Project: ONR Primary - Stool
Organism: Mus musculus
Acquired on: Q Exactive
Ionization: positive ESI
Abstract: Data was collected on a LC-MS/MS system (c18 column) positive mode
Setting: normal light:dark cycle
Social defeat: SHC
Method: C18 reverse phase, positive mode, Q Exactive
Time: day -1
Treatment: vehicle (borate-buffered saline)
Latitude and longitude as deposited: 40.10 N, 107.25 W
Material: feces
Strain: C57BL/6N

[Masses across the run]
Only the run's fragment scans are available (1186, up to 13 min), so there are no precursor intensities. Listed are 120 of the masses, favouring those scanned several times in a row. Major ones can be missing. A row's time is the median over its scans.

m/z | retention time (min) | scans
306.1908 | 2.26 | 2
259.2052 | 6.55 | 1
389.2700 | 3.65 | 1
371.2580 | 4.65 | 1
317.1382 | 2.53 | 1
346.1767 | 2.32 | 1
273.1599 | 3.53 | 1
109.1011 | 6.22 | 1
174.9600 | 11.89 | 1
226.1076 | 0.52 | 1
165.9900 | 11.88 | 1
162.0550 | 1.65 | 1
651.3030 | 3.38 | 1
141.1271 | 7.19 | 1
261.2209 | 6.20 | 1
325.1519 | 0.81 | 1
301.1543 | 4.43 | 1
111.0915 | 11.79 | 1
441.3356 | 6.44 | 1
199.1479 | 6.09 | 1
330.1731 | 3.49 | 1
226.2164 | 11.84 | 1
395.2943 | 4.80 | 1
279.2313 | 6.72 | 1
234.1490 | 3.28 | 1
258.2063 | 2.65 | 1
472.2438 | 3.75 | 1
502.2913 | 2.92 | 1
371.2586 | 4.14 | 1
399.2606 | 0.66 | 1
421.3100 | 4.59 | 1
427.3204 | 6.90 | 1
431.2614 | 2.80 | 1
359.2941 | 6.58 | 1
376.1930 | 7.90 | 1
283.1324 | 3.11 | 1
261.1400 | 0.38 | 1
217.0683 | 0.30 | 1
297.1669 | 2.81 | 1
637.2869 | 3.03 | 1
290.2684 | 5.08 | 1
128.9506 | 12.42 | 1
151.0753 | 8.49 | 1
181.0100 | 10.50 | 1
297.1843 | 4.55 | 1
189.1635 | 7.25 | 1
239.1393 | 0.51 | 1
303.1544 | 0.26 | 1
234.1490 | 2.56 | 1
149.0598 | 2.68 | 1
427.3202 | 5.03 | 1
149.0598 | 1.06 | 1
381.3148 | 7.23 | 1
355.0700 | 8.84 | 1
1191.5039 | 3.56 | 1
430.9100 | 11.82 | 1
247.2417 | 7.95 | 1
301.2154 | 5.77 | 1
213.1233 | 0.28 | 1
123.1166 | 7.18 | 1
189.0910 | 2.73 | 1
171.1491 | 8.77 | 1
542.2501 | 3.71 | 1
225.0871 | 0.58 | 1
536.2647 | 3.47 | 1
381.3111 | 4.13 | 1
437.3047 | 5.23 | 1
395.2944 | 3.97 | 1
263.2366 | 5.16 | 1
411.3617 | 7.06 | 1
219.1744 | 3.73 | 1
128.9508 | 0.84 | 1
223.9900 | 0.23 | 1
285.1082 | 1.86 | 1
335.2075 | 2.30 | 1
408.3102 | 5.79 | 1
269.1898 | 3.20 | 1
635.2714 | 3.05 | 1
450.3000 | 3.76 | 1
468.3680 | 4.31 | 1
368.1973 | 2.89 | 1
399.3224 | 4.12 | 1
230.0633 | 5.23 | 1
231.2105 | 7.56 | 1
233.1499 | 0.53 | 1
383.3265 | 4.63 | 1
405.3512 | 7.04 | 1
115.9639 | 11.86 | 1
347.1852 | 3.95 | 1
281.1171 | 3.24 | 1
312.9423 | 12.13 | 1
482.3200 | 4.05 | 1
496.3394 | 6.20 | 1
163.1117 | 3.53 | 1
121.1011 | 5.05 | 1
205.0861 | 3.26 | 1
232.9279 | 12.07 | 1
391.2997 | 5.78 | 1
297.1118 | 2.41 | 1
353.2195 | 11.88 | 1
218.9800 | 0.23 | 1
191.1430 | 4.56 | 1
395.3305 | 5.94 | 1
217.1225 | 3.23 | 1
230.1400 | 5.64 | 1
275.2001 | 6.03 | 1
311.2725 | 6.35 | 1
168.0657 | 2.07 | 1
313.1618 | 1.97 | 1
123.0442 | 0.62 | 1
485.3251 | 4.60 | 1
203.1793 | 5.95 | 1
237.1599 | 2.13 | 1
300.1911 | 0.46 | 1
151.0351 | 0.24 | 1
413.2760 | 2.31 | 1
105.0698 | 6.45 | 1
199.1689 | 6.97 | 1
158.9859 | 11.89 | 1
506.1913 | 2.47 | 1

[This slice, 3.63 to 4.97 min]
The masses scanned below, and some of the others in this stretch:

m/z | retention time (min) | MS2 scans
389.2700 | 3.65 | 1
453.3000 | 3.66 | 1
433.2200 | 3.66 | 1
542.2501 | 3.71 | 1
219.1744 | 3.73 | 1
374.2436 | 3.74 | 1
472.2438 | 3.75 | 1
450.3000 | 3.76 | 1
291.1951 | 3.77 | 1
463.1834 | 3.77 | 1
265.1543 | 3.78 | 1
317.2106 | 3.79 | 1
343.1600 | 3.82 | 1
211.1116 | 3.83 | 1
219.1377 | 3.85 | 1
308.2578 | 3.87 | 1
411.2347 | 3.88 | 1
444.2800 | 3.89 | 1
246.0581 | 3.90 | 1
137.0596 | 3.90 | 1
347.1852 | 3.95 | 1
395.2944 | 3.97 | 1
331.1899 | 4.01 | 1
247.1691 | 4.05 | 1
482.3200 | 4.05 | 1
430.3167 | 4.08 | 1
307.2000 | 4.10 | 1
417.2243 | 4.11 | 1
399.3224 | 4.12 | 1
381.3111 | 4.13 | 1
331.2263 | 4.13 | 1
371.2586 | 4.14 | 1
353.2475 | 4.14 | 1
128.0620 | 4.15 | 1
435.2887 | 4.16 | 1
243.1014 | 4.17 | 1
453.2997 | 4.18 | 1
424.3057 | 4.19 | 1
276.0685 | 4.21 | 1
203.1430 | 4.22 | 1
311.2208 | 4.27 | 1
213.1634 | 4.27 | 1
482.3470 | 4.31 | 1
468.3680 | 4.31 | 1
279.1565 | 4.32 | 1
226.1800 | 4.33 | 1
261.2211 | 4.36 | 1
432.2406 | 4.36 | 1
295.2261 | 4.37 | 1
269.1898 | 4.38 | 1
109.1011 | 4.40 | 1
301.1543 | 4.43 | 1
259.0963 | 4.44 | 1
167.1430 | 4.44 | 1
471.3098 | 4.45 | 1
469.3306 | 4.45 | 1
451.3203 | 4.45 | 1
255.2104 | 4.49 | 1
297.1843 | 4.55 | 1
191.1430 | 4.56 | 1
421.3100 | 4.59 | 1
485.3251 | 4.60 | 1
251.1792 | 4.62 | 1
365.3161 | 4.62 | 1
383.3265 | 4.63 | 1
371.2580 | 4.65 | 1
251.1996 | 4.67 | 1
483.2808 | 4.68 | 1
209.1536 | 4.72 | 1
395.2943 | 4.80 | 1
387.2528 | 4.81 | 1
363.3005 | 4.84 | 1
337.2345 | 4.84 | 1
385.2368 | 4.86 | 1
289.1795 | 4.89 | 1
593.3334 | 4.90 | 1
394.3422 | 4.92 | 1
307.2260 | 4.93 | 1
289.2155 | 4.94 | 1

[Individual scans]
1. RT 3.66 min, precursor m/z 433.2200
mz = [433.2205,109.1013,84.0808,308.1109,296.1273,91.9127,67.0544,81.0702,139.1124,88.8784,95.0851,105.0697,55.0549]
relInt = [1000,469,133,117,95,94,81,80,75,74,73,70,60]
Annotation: Fragments with one fitting formula: 139.1124 C9H15O+, 109.1013 C8H13+, 105.0697 C8H9+, 95.0851 C7H11+, 84.0808 C5H10N+, 81.0702 C6H9+, 67.0544 C5H7+, 55.0549 C4H7+.

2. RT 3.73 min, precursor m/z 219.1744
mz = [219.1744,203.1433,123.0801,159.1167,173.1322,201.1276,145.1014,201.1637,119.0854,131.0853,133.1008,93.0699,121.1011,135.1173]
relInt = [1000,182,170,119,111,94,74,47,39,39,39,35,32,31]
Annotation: The ion is best explained as C15H23O+.
Peaks:
- 93.0699 = C7H9+ (C8H14O lost)
- 119.0854 = C9H11+ (C6H12O lost)
- 121.1011 = C9H13+ (C6H10O lost)
- 123.0801 = C8H11O+ (C7H12 lost)
- 131.0853 = C10H11+ (C5H12O lost)
- 133.1008 = C10H13+ (C5H10O lost)
- 135.1173 = C10H15+ (C5H8O lost)
- 145.1014 = C11H13+ (C4H10O lost)
- 159.1167 = C12H15+ (C3H8O lost)
- 173.1322 = C13H17+ (C2H6O lost)
- 201.1637 = C15H21+ (H2O lost)
- 203.1433 = C14H19O+ (CH4 lost)
- 219.1744 = precursor

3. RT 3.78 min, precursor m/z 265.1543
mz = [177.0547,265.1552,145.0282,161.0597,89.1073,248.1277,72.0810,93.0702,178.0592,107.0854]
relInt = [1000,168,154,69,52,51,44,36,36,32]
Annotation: Putatively Feruloylputrescine (C14H20N2O3, [M+H]+): COc1cc(C=CC(=O)NCCCCN)ccc1O. Compound class: Phenylpropanoids and polyketides > Cinnamic acids and derivatives.
Peaks:
- 72.0810 = C4H10N+ from *CCCCN
- 89.1073 = C4H13N2+ from *NCCCCN
- 145.0282 = C9H5O2+
- 177.0547 = C10H9O3+ feruloyl acylium
- 248.1277 = C14H18NO3+ (NH3 lost)
- 265.1552 = precursor

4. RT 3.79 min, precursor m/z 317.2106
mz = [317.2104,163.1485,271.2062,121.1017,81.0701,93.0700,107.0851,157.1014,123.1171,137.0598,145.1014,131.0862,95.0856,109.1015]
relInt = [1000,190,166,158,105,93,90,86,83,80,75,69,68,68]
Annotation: Composition C20H29O3+; not identified further. Estimated probability 1.00.
Peaks:
- 81.0701 = C6H9+
- 93.0700 = C7H9+
- 95.0856 = C7H11+
- 107.0851 = C8H11+
- 109.1015 = C8H13+
- 121.1017 = C9H13+ (C11H16O3 lost)
- 123.1171 = C9H15+ (C11H14O3 lost)
- 131.0862 = C10H11+ (C10H18O3 lost)
- 137.0598 = C8H9O2+ (C12H20O lost)
- 145.1014 = C11H13+ (C9H16O3 lost)
- 157.1014 = C12H13+ (C8H16O3 lost)
- 163.1485 = C12H19+ (C8H10O3 lost)
- 271.2062 = C19H27O+ (CH2O2 lost)
- 317.2104 = precursor

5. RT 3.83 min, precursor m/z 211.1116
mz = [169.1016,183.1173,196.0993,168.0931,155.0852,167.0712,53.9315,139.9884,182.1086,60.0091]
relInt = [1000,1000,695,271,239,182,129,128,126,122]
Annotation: Composition C15H15O+; not identified further. Estimated probability 1.00.
Peaks:
- 155.0852 = C12H11+ (C3H4O lost)
- 168.0931 = C13H12+•
- 169.1016 = C13H13+ (C2H2O lost)
- 182.1086 = C14H14+•
- 183.1173 = C14H15+ (CO lost)

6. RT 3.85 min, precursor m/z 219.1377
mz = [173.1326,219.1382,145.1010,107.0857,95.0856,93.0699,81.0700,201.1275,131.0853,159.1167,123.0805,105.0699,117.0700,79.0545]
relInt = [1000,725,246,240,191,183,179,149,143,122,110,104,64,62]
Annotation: Likely formula C14H18O2 ([M+H]+, ion C14H19O2+). Estimated probability 0.96.
Peaks:
- 79.0545 = C6H7+ (C8H12O2 lost)
- 81.0700 = C6H9+ (C8H10O2 lost)
- 93.0699 = C7H9+ (C7H10O2 lost)
- 95.0856 = C7H11+ (C7H8O2 lost)
- 105.0699 = C8H9+ (C6H10O2 lost)
- 107.0857 = C8H11+ (C6H8O2 lost)
- 117.0700 = C9H9+ (C5H10O2 lost)
- 123.0805 = C8H11O+ (C6H8O lost)
- 131.0853 = C10H11+ (C4H8O2 lost)
- 145.1010 = C11H13+ (C3H6O2 lost)
- 159.1167 = C12H15+ (C2H4O2 lost)
- 173.1326 = C13H17+ (CH2O2 lost)
- 201.1275 = C14H17O+ (H2O lost)
- 219.1382 = precursor

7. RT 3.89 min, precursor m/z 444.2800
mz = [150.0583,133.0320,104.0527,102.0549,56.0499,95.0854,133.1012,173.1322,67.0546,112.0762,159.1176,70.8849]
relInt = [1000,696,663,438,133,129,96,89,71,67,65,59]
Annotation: Fragments with one fitting formula: 173.1322 C13H17+, 133.1012 C10H13+, 112.0762 C6H10NO+, 102.0549 C4H8NO2+, 95.0854 C7H11+, 67.0546 C5H7+, 56.0499 C3H6N+.

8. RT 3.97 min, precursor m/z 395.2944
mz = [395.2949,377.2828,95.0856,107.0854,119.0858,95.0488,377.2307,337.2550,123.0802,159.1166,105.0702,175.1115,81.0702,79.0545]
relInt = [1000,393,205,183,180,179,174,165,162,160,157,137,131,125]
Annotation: Composition C27H39O2+; not identified further. Estimated probability 0.92.
Peaks:
- 79.0545 = C6H7+
- 81.0702 = C6H9+
- 95.0488 = C6H7O+
- 95.0856 = C7H11+
- 105.0702 = C8H9+
- 107.0854 = C8H11+
- 119.0858 = C9H11+
- 123.0802 = C8H11O+
- 159.1166 = C12H15+
- 175.1115 = C12H15O+
- 377.2828 = C27H37O+ (H2O lost)
- 395.2949 = precursor
Chance of each structure:
- Calcipotriol, C=C1C(=CC=C2CCCC3(C)C2CCC3C(C)C=CC(O)C2CC2)CC(O)CC1O as [M+H-H2O]+: 0.38
- CC12CCC(O)CC1=CCC1C2CCC2(C)C1CC1C3CCCCC3=CC(=O)C12 as [M+H]+: 0.08
- CC(=O)C=CC(C)=CC(C)C1CCC2C(=CC=C3CC(O)CC(O)C3)CCCC21C as [M+H-H2O]+: 0.08
- CC(CC#CC(C)(C)O)C1=CCC2C3=CC=C4CC(O)CCC4(C)C3CCC12C as [M+H]+: 0.06
- C=C1CCC(O)CC1=CC=C1CCCC2(C)C(C(C)CC#CC(C)(C)O)=CCC12 as [M+H]+: 0.06
- none of these: 0.34

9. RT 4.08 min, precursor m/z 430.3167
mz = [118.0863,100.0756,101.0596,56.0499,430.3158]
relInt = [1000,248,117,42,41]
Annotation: Ranked ion formulas (unconfirmed): C23H44NO6+ 0.35. Fragments with one fitting formula: 118.0863 C5H12NO2+, 101.0596 C5H9O2+, 100.0756 C5H10NO+.

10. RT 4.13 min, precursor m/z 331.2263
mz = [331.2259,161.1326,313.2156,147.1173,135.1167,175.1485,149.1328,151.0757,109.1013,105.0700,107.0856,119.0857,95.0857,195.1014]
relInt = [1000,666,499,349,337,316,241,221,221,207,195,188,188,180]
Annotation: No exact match. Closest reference: Muricholic acid, CC(CCC(=O)O)C1CCC2C3C(O)C(O)C4CC(O)CCC4(C)C3CCC12C ([M+H-2H2O]+ 373.2737), shifted by -42.0470 (-C3H6). Ion formula C21H31O3+. The formula is firmer than the structure.
Peaks:
- 95.0857 = C7H11+
- 105.0700 = C8H9+
- 107.0856 = C8H11+
- 109.1013 = C8H13+
- 119.0857 = C9H11+
- 135.1167 = C10H15+ (C11H16O3 lost)
- 147.1173 = C11H15+ (C10H16O3 lost)
- 149.1328 = C11H17+ (C10H14O3 lost)
- 151.0757 = C9H11O2+ (C12H20O lost)
- 161.1326 = C12H17+ (C9H14O3 lost)
- 175.1485 = C13H19+ (C8H12O3 lost)
- 313.2156 = C21H29O2+ (H2O lost)
- 331.2259 = precursor

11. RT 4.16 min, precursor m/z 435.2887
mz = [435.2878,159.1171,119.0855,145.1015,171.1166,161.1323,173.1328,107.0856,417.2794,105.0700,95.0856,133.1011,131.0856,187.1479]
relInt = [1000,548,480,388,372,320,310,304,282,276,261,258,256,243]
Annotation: Composition C29H39O3+; not identified further. Estimated probability 0.99.
Peaks:
- 95.0856 = C7H11+
- 105.0700 = C8H9+
- 107.0856 = C8H11+
- 119.0855 = C9H11+
- 131.0856 = C10H11+
- 133.1011 = C10H13+
- 145.1015 = C11H13+
- 159.1171 = C12H15+
- 161.1323 = C12H17+
- 171.1166 = C13H15+
- 173.1328 = C13H17+
- 187.1479 = C14H19+
- 417.2794 = C29H37O2+ (H2O lost)
- 435.2878 = precursor

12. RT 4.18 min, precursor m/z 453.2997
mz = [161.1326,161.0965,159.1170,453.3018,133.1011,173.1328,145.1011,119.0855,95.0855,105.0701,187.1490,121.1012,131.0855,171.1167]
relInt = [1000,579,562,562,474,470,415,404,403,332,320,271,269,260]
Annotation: Composition C29H41O4+; not identified further. Estimated probability 0.92.
Peaks:
- 95.0855 = C7H11+
- 105.0701 = C8H9+
- 119.0855 = C9H11+
- 121.1012 = C9H13+
- 131.0855 = C10H11+
- 133.1011 = C10H13+
- 145.1011 = C11H13+
- 159.1170 = C12H15+
- 161.0965 = C11H13O+
- 161.1326 = C12H17+
- 171.1167 = C13H15+
- 173.1328 = C13H17+
- 187.1490 = C14H19+
- 453.3018 = precursor

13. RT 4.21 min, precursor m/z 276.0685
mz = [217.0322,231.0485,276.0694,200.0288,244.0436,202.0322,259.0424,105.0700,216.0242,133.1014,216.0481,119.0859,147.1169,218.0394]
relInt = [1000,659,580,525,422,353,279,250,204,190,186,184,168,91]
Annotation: Composition C14H14NO3S+; not identified further. Estimated probability 0.90.
Peaks:
- 105.0700 = C8H9+ (C6H5NO3S lost)
- 119.0859 = C9H11+ (C5H3NO3S lost)
- 200.0288 = C12H8OS+•
- 202.0322 = C11H8NOS+ (C3H6O2 lost)
- 216.0242 = C12H8O2S+•
- 216.0481 = C12H10NOS+ (C2H4O2 lost)
- 217.0322 = C12H9O2S+ (C2H5NO lost)
- 244.0436 = C13H10NO2S+ (CH4O lost)
- 259.0424 = C14H11O3S+ (NH3 lost)
- 276.0694 = precursor

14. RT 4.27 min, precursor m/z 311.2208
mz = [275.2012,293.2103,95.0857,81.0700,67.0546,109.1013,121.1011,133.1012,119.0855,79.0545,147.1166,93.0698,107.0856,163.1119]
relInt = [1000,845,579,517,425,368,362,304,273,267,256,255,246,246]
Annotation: Composition C18H31O4+; not identified further. Estimated probability 1.00. Likely class: Fatty Acyls.
Peaks:
- 67.0546 = C5H7+
- 79.0545 = C6H7+
- 81.0700 = C6H9+
- 93.0698 = C7H9+
- 95.0857 = C7H11+
- 107.0856 = C8H11+
- 109.1013 = C8H13+
- 119.0855 = C9H11+ (C9H20O4 lost)
- 121.1011 = C9H13+ (C9H18O4 lost)
- 133.1012 = C10H13+ (C8H18O4 lost)
- 147.1166 = C11H15+ (C7H16O4 lost)
- 163.1119 = C11H15O+ (C7H16O3 lost)
- 275.2012 = C18H27O2+ (2 H2O lost)
- 293.2103 = C18H29O3+ (H2O lost)

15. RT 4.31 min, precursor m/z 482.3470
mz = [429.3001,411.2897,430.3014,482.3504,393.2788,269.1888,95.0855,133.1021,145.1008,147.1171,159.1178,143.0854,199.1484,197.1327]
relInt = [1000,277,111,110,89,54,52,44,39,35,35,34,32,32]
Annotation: Likely formula C27H44O6 ([M+NH4]+, ion C27H48NO6+). Estimated probability 0.96.
Peaks:
- 95.0855 = C7H11+
- 133.1021 = C10H13+
- 393.2788 = C27H37O2+
- 411.2897 = C27H39O3+
- 429.3001 = C27H41O4+ (2 H2O + NH3 lost)
- 482.3504 = precursor
Chance of each structure for C27H44O6 [M+NH4]+:
- Ecdysone, CC(C(O)CCC(C)(C)O)C1CCC2(O)C3=CC(=O)C4CC(O)C(O)CC4(C)C3CCC12C: 0.13
- CC(=CCCC(C)C1CCC2C3C(O)C(O)C4CC(O)CCC4(C)C3CC(O)C12C)C(=O)O: 0.04
- CC(CCCC(C)C1CCC2C3C(CCC12C)C1(C)CCC(O)(O)CC1=CC3(O)O)C(=O)O: 0.03
- none of these: 0.80

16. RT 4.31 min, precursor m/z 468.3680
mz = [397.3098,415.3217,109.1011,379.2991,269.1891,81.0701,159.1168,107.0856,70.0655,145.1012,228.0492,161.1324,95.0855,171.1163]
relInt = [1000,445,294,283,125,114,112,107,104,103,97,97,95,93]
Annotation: Composition C27H50NO5+; not identified further. Estimated probability 1.00. Likely class: Steroids and steroid derivatives.
Peaks:
- 81.0701 = C6H9+
- 95.0855 = C7H11+
- 107.0856 = C8H11+
- 109.1011 = C8H13+
- 145.1012 = C11H13+
- 159.1168 = C12H15+
- 161.1324 = C12H17+
- 171.1163 = C13H15+
- 379.2991 = C27H39O+
- 397.3098 = C27H41O2+
- 415.3217 = C27H43O3+ (2 H2O + NH3 lost)

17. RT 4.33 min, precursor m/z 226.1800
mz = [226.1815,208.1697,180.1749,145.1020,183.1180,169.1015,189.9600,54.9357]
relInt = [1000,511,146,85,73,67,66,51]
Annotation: Composition C13H24NO2+; not identified further. Estimated probability 0.98.
Peaks:
- 145.1020 = C11H13+
- 180.1749 = C12H22N+ (CH2O2 lost)
- 208.1697 = C13H22NO+ (H2O lost)
- 226.1815 = precursor

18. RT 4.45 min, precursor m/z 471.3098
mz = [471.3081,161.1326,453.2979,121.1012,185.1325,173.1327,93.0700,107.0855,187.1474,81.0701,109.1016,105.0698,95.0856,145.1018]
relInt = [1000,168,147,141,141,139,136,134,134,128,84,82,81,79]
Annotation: Composition C29H43O5+; not identified further. Estimated probability 0.99.
Peaks:
- 81.0701 = C6H9+
- 93.0700 = C7H9+
- 95.0856 = C7H11+
- 105.0698 = C8H9+
- 107.0855 = C8H11+
- 109.1016 = C8H13+
- 121.1012 = C9H13+
- 145.1018 = C11H13+
- 161.1326 = C12H17+
- 173.1327 = C13H17+
- 185.1325 = C14H17+
- 187.1474 = C14H19+
- 471.3081 = precursor

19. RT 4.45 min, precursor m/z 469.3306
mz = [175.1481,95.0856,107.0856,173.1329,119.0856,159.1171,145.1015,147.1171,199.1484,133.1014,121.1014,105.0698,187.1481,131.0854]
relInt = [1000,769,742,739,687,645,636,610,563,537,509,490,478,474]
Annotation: [M+H]+ of C30H44O4; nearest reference CC1(C(=O)O)CCC2(C)CCC3(C)C(=C2C1)CC(=O)C1C2(C)CCC(=O)C(C)(C)C2CCC13C, or a close isomer.
Peaks:
- 95.0856 = C7H11+
- 105.0698 = C8H9+
- 107.0856 = C8H11+
- 119.0856 = C9H11+
- 121.1014 = C9H13+
- 131.0854 = C10H11+
- 133.1014 = C10H13+
- 145.1015 = C11H13+
- 147.1171 = C11H15+
- 159.1171 = C12H15+
- 173.1329 = C13H17+
- 175.1481 = C13H19+
- 187.1481 = C14H19+
- 199.1484 = C15H19+

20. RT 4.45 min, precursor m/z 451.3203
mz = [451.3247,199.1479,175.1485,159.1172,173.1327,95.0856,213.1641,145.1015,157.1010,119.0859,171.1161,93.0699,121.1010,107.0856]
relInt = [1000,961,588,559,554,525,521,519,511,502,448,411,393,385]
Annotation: Appears at about the same time as scan 19, and the two masses fit one molecule, C30H44O4, as [M+H]+ there and [M+H-H2O]+ here. The ion is then C30H43O3+.
Peaks:
- 93.0699 = C7H9+
- 95.0856 = C7H11+
- 107.0856 = C8H11+
- 119.0859 = C9H11+
- 121.1010 = C9H13+
- 145.1015 = C11H13+
- 157.1010 = C12H13+
- 159.1172 = C12H15+
- 171.1161 = C13H15+
- 173.1327 = C13H17+
- 175.1485 = C13H19+
- 199.1479 = C15H19+
- 213.1641 = C16H21+
- 451.3247 = precursor

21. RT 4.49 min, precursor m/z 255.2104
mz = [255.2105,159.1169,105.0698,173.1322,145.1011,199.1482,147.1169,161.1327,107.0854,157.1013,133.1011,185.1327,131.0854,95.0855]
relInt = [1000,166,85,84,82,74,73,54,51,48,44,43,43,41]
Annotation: Composition C19H27+; not identified further. Estimated probability 0.96.
Peaks:
- 95.0855 = C7H11+ (C12H16 lost)
- 105.0698 = C8H9+ (C11H18 lost)
- 107.0854 = C8H11+ (C11H16 lost)
- 131.0854 = C10H11+ (C9H16 lost)
- 133.1011 = C10H13+ (C9H14 lost)
- 145.1011 = C11H13+ (C8H14 lost)
- 147.1169 = C11H15+ (C8H12 lost)
- 157.1013 = C12H13+ (C7H14 lost)
- 159.1169 = C12H15+ (C7H12 lost)
- 161.1327 = C12H17+ (C7H10 lost)
- 173.1322 = C13H17+ (C6H10 lost)
- 185.1327 = C14H17+ (C5H10 lost)
- 199.1482 = C15H19+ (C4H8 lost)
- 255.2105 = precursor

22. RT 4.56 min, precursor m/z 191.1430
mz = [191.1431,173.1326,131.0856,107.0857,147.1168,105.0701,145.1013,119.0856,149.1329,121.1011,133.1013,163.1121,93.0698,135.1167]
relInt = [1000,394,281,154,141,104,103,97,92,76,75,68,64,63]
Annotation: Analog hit: 5-hydroxyculmorin | CC1(C)C(O)CCC2(C)C3C(O)CC2(C)C(O)C31 | [M+H-2H2O]+ | delta -28.0313 | -C2H4. That gives C13H19O+. The link is tentative.
Peaks:
- 93.0698 = C7H9+ (C6H10O lost)
- 105.0701 = C8H9+ (C5H10O lost)
- 107.0857 = C8H11+ (C5H8O lost)
- 119.0856 = C9H11+ (C4H8O lost)
- 121.1011 = C9H13+ (C4H6O lost)
- 131.0856 = C10H11+ (C3H8O lost)
- 133.1013 = C10H13+ (C3H6O lost)
- 135.1167 = C10H15+ (C3H4O lost)
- 145.1013 = C11H13+ (C2H6O lost)
- 147.1168 = C11H15+ (C2H4O lost)
- 149.1329 = C11H17+ (C2H2O lost)
- 163.1121 = C11H15O+ (C2H4 lost)
- 173.1326 = C13H17+ (H2O lost)
- 191.1431 = precursor

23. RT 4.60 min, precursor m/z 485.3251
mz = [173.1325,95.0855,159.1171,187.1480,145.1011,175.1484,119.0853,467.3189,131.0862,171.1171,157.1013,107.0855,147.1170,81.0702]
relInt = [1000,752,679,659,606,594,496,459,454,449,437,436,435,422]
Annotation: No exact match. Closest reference: Asiatic Acid, CC1CCC2(C(=O)O)CCC3(C)C(=CCC4C5(C)CC(O)C(O)C(C)(CO)C5CCC43C)C2C1C ([M+H-H2O]+ 471.3469), shifted by +13.9793 (+O -H2). Ion formula C30H45O5+. Most simply CH2 oxidized to a carbonyl, position undetermined. The formula is firmer than the structure.
Peaks:
- 81.0702 = C6H9+
- 95.0855 = C7H11+
- 107.0855 = C8H11+
- 119.0853 = C9H11+
- 131.0862 = C10H11+
- 145.1011 = C11H13+
- 147.1170 = C11H15+
- 157.1013 = C12H13+
- 159.1171 = C12H15+
- 171.1171 = C13H15+
- 173.1325 = C13H17+
- 175.1484 = C13H19+
- 187.1480 = C14H19+

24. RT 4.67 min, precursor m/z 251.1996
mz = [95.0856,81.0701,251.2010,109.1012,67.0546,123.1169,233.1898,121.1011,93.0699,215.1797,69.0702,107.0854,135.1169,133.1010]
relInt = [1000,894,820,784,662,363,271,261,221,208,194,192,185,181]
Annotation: Composition C16H27O2+; not identified further. Estimated probability 1.00. Likely class: Fatty Acyls.
Peaks:
- 67.0546 = C5H7+ (C11H20O2 lost)
- 69.0702 = C5H9+ (C11H18O2 lost)
- 81.0701 = C6H9+ (C10H18O2 lost)
- 93.0699 = C7H9+ (C9H18O2 lost)
- 95.0856 = C7H11+ (C9H16O2 lost)
- 107.0854 = C8H11+ (C8H16O2 lost)
- 109.1012 = C8H13+ (C8H14O2 lost)
- 121.1011 = C9H13+ (C7H14O2 lost)
- 123.1169 = C9H15+ (C7H12O2 lost)
- 133.1010 = C10H13+ (C6H14O2 lost)
- 135.1169 = C10H15+ (C6H12O2 lost)
- 215.1797 = C16H23+ (2 H2O lost)
- 233.1898 = C16H25O+ (H2O lost)
- 251.2010 = precursor

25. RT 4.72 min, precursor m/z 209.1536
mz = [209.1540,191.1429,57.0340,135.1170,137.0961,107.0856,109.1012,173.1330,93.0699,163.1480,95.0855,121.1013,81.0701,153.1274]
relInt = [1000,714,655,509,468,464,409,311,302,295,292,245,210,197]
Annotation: Composition C13H21O2+; not identified further. Estimated probability 1.00.
Peaks:
- 57.0340 = C3H5O+ (C10H16O lost)
- 81.0701 = C6H9+ (C7H12O2 lost)
- 93.0699 = C7H9+ (C6H12O2 lost)
- 95.0855 = C7H11+ (C6H10O2 lost)
- 107.0856 = C8H11+ (C5H10O2 lost)
- 109.1012 = C8H13+ (C5H8O2 lost)
- 121.1013 = C9H13+ (C4H8O2 lost)
- 135.1170 = C10H15+ (C3H6O2 lost)
- 137.0961 = C9H13O+ (C4H8O lost)
- 153.1274 = C10H17O+ (C3H4O lost)
- 163.1480 = C12H19+ (CH2O2 lost)
- 173.1330 = C13H17+ (2 H2O lost)
- 191.1429 = C13H19O+ (H2O lost)
- 209.1540 = precursor

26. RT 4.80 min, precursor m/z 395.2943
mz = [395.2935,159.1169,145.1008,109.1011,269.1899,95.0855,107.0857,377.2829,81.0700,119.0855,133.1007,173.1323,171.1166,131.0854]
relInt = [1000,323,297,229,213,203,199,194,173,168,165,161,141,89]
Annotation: Composition C27H39O2+; not identified further. Estimated probability 1.00. Likely class: Steroids and steroid derivatives.
Peaks:
- 81.0700 = C6H9+
- 95.0855 = C7H11+
- 107.0857 = C8H11+
- 109.1011 = C8H13+
- 119.0855 = C9H11+
- 131.0854 = C10H11+
- 133.1007 = C10H13+
- 145.1008 = C11H13+
- 159.1169 = C12H15+
- 171.1166 = C13H15+
- 173.1323 = C13H17+
- 269.1899 = C19H25O+ (C8H14O lost)
- 377.2829 = C27H37O+ (H2O lost)
- 395.2935 = precursor

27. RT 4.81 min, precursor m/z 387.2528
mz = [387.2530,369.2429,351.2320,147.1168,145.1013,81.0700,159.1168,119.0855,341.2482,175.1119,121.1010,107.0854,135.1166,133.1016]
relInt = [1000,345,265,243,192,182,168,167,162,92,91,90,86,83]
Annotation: Composition C24H35O4+; not identified further. Estimated probability 1.00. Likely class: Steroids and steroid derivatives.
Peaks:
- 81.0700 = C6H9+
- 107.0854 = C8H11+
- 119.0855 = C9H11+
- 121.1010 = C9H13+
- 133.1016 = C10H13+
- 135.1166 = C10H15+
- 145.1013 = C11H13+
- 147.1168 = C11H15+
- 159.1168 = C12H15+
- 175.1119 = C12H15O+
- 341.2482 = C23H33O2+ (CH2O2 lost)
- 351.2320 = C24H31O2+ (2 H2O lost)
- 369.2429 = C24H33O3+ (H2O lost)
- 387.2530 = precursor

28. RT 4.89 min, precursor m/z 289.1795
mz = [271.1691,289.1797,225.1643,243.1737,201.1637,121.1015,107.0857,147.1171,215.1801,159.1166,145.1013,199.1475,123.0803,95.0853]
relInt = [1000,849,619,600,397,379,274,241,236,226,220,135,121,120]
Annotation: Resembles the [M+H]+ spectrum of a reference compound (C=C1CCC2C(C)(CO)C(O)CCC2(C)C1C=CC1=CCOC1=O, m/z 333.2060); the precursor differs by -C2H4O. That gives C18H24O3 ([M+H]+). Treat the relationship as a lead only.
Peaks:
- 95.0853 = C7H11+ (C11H14O3 lost)
- 107.0857 = C8H11+ (C10H14O3 lost)
- 121.1015 = C9H13+ (C9H12O3 lost)
- 123.0803 = C8H11O+ (C10H14O2 lost)
- 145.1013 = C11H13+ (C7H12O3 lost)
- 147.1171 = C11H15+ (C7H10O3 lost)
- 159.1166 = C12H15+ (C6H10O3 lost)
- 199.1475 = C15H19+ (C3H6O3 lost)
- 201.1637 = C15H21+ (C3H4O3 lost)
- 215.1801 = C16H23+ (C2H2O3 lost)
- 225.1643 = C17H21+ (CH2O2 + H2O lost)
- 243.1737 = C17H23O+ (CH2O2 lost)
- 271.1691 = C18H23O2+ (H2O lost)
- 289.1797 = precursor

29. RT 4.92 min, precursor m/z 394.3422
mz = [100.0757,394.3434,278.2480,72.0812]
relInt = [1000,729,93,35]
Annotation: Likely formula C23H43N3O2 ([M+H]+, ion C23H44N3O2+). Estimated probability 0.96.
Peaks:
- 100.0757 = C5H10NO+
- 278.2480 = C18H32NO+ (C5H12N2O lost)
- 394.3434 = precursor
Chance of each structure for C23H43N3O2 [M+H]+:
- CCCCCC=CCC=CCCCC(=O)NCCCCNCCCNC(C)=O (in silico): 0.15
- none of these: 0.85

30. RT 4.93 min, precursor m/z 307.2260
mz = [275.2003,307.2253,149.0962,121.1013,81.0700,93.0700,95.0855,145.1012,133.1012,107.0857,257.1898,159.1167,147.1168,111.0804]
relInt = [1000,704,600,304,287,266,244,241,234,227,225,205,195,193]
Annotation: Composition C19H31O3+; not identified further. Estimated probability 1.00.
Peaks:
- 81.0700 = C6H9+
- 93.0700 = C7H9+
- 95.0855 = C7H11+
- 107.0857 = C8H11+
- 111.0804 = C7H11O+ (C12H20O2 lost)
- 121.1013 = C9H13+ (C10H18O3 lost)
- 133.1012 = C10H13+ (C9H18O3 lost)
- 145.1012 = C11H13+ (C8H18O3 lost)
- 147.1168 = C11H15+ (C8H16O3 lost)
- 149.0962 = C10H13O+ (C9H18O2 lost)
- 159.1167 = C12H15+ (C7H16O3 lost)
- 257.1898 = C18H25O+
- 275.2003 = C18H27O2+ (CH4O lost)
- 307.2253 = precursor
Chance of each structure for C19H30O3 [M+H]+:
- CCC=CCC1C(=O)C=CC1CCCCCCCC(=O)OC: 0.10
- none of these: 0.90

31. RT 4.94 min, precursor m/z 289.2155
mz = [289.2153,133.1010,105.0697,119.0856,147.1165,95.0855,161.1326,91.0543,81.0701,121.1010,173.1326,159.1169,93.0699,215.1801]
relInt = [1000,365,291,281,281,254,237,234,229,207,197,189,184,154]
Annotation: Composition C19H29O2+; not identified further. Estimated probability 1.00.
Peaks:
- 81.0701 = C6H9+
- 91.0543 = C7H7+ (C12H22O2 lost)
- 93.0699 = C7H9+ (C12H20O2 lost)
- 95.0855 = C7H11+ (C12H18O2 lost)
- 105.0697 = C8H9+ (C11H20O2 lost)
- 119.0856 = C9H11+ (C10H18O2 lost)
- 121.1010 = C9H13+ (C10H16O2 lost)
- 133.1010 = C10H13+ (C9H16O2 lost)
- 147.1165 = C11H15+ (C8H14O2 lost)
- 159.1169 = C12H15+ (C7H14O2 lost)
- 161.1326 = C12H17+ (C7H12O2 lost)
- 173.1326 = C13H17+ (C6H12O2 lost)
- 215.1801 = C16H23+ (C3H6O2 lost)
- 289.2153 = precursor

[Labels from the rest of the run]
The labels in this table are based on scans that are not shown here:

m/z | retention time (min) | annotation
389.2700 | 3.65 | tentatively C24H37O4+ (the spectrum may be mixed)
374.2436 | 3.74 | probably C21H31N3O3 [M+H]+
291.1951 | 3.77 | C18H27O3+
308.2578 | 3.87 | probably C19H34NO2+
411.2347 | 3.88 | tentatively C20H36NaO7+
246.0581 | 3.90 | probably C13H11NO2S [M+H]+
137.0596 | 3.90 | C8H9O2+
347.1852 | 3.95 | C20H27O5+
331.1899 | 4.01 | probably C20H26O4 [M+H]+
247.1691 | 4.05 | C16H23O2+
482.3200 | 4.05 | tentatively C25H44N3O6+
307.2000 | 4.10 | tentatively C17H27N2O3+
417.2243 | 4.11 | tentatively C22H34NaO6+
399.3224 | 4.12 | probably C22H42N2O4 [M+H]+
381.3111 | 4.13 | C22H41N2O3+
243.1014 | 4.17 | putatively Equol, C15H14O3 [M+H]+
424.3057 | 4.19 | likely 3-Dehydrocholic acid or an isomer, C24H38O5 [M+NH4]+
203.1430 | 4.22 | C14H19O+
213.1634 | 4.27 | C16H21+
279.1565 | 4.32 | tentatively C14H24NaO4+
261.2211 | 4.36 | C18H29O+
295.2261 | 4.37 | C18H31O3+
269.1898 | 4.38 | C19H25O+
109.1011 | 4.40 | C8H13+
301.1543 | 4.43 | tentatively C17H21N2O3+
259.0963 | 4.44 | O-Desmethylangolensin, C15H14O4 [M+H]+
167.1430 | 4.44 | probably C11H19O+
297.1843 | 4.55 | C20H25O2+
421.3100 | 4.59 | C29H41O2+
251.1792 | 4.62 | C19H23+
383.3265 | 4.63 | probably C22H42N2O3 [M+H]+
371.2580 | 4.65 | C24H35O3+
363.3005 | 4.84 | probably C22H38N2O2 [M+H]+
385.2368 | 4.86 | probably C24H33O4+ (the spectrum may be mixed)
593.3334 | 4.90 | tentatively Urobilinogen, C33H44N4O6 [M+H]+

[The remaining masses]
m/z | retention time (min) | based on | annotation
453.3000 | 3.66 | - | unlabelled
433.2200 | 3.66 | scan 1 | unlabelled
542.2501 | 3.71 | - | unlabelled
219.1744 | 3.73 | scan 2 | C15H23O+
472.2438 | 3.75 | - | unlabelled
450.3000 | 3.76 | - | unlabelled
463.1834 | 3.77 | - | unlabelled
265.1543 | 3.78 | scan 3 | putatively Feruloylputrescine, C14H20N2O3 [M+H]+
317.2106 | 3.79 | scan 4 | C20H29O3+
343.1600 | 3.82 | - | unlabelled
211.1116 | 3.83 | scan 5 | C15H15O+
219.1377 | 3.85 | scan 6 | probably C14H18O2 [M+H]+
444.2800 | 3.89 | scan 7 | unlabelled
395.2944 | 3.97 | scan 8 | C27H39O2+
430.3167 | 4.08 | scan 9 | unlabelled
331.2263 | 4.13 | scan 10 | C21H31O3+
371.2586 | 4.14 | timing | probably [M+H-2H2O]+ of the molecule that gives 424.3057 (likely 3-Dehydrocholic acid or an isomer)
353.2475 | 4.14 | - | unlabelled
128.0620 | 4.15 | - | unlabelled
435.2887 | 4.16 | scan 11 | C29H39O3+
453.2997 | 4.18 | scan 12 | C29H41O4+
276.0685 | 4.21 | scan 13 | C14H14NO3S+
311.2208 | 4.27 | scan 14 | C18H31O4+
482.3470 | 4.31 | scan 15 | probably C27H44O6 [M+NH4]+
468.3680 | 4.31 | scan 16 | C27H50NO5+
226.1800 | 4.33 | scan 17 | C13H24NO2+
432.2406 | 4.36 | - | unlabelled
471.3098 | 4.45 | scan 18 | C29H43O5+
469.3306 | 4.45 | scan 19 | tentatively CC1(C(=O)O)CCC2(C)CCC3(C)C(=C2C1)CC(=O)C1C2(C)CCC(=O)C(C)(C)C2CCC13C or an isomer, C30H44O4 [M+H]+
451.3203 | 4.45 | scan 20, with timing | probably [M+H-H2O]+ of the molecule that gives 469.3306 (C30H44O4)
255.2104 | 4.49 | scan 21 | C19H27+
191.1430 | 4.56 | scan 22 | C13H19O+
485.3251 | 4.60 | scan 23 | C30H45O5+
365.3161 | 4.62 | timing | probably [M+H-H2O]+ of the molecule that gives 383.3265 (C22H42N2O3)
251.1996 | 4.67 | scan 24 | C16H27O2+
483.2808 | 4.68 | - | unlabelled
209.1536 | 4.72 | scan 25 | C13H21O2+
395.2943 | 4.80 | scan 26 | C27H39O2+
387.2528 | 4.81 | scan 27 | C24H35O4+
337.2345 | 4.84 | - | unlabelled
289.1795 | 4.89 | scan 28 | probably C18H24O3 [M+H]+
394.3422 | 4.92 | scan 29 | probably C23H43N3O2 [M+H]+
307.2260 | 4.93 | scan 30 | C19H31O3+
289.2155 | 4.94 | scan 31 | C19H29O2+

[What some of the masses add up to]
- At 4.19 min, 2 masses probably come from one molecule, likely 3-Dehydrocholic acid or an isomer (C24H38O5): 424.3057 [M+NH4]+ and 371.2586 [M+H-2H2O]+.
- At 4.45 min, 2 masses probably come from one molecule, tentatively CC1(C(=O)O)CCC2(C)CCC3(C)C(=C2C1)CC(=O)C1C2(C)CCC(=O)C(C)(C)C2CCC13C or an isomer (C30H44O4): 469.3306 [M+H]+ and 451.3203 [M+H-H2O]+.
- At 4.63 min, 2 masses probably come from one molecule, C22H42N2O3: 383.3265 [M+H]+ and 365.3161 [M+H-H2O]+.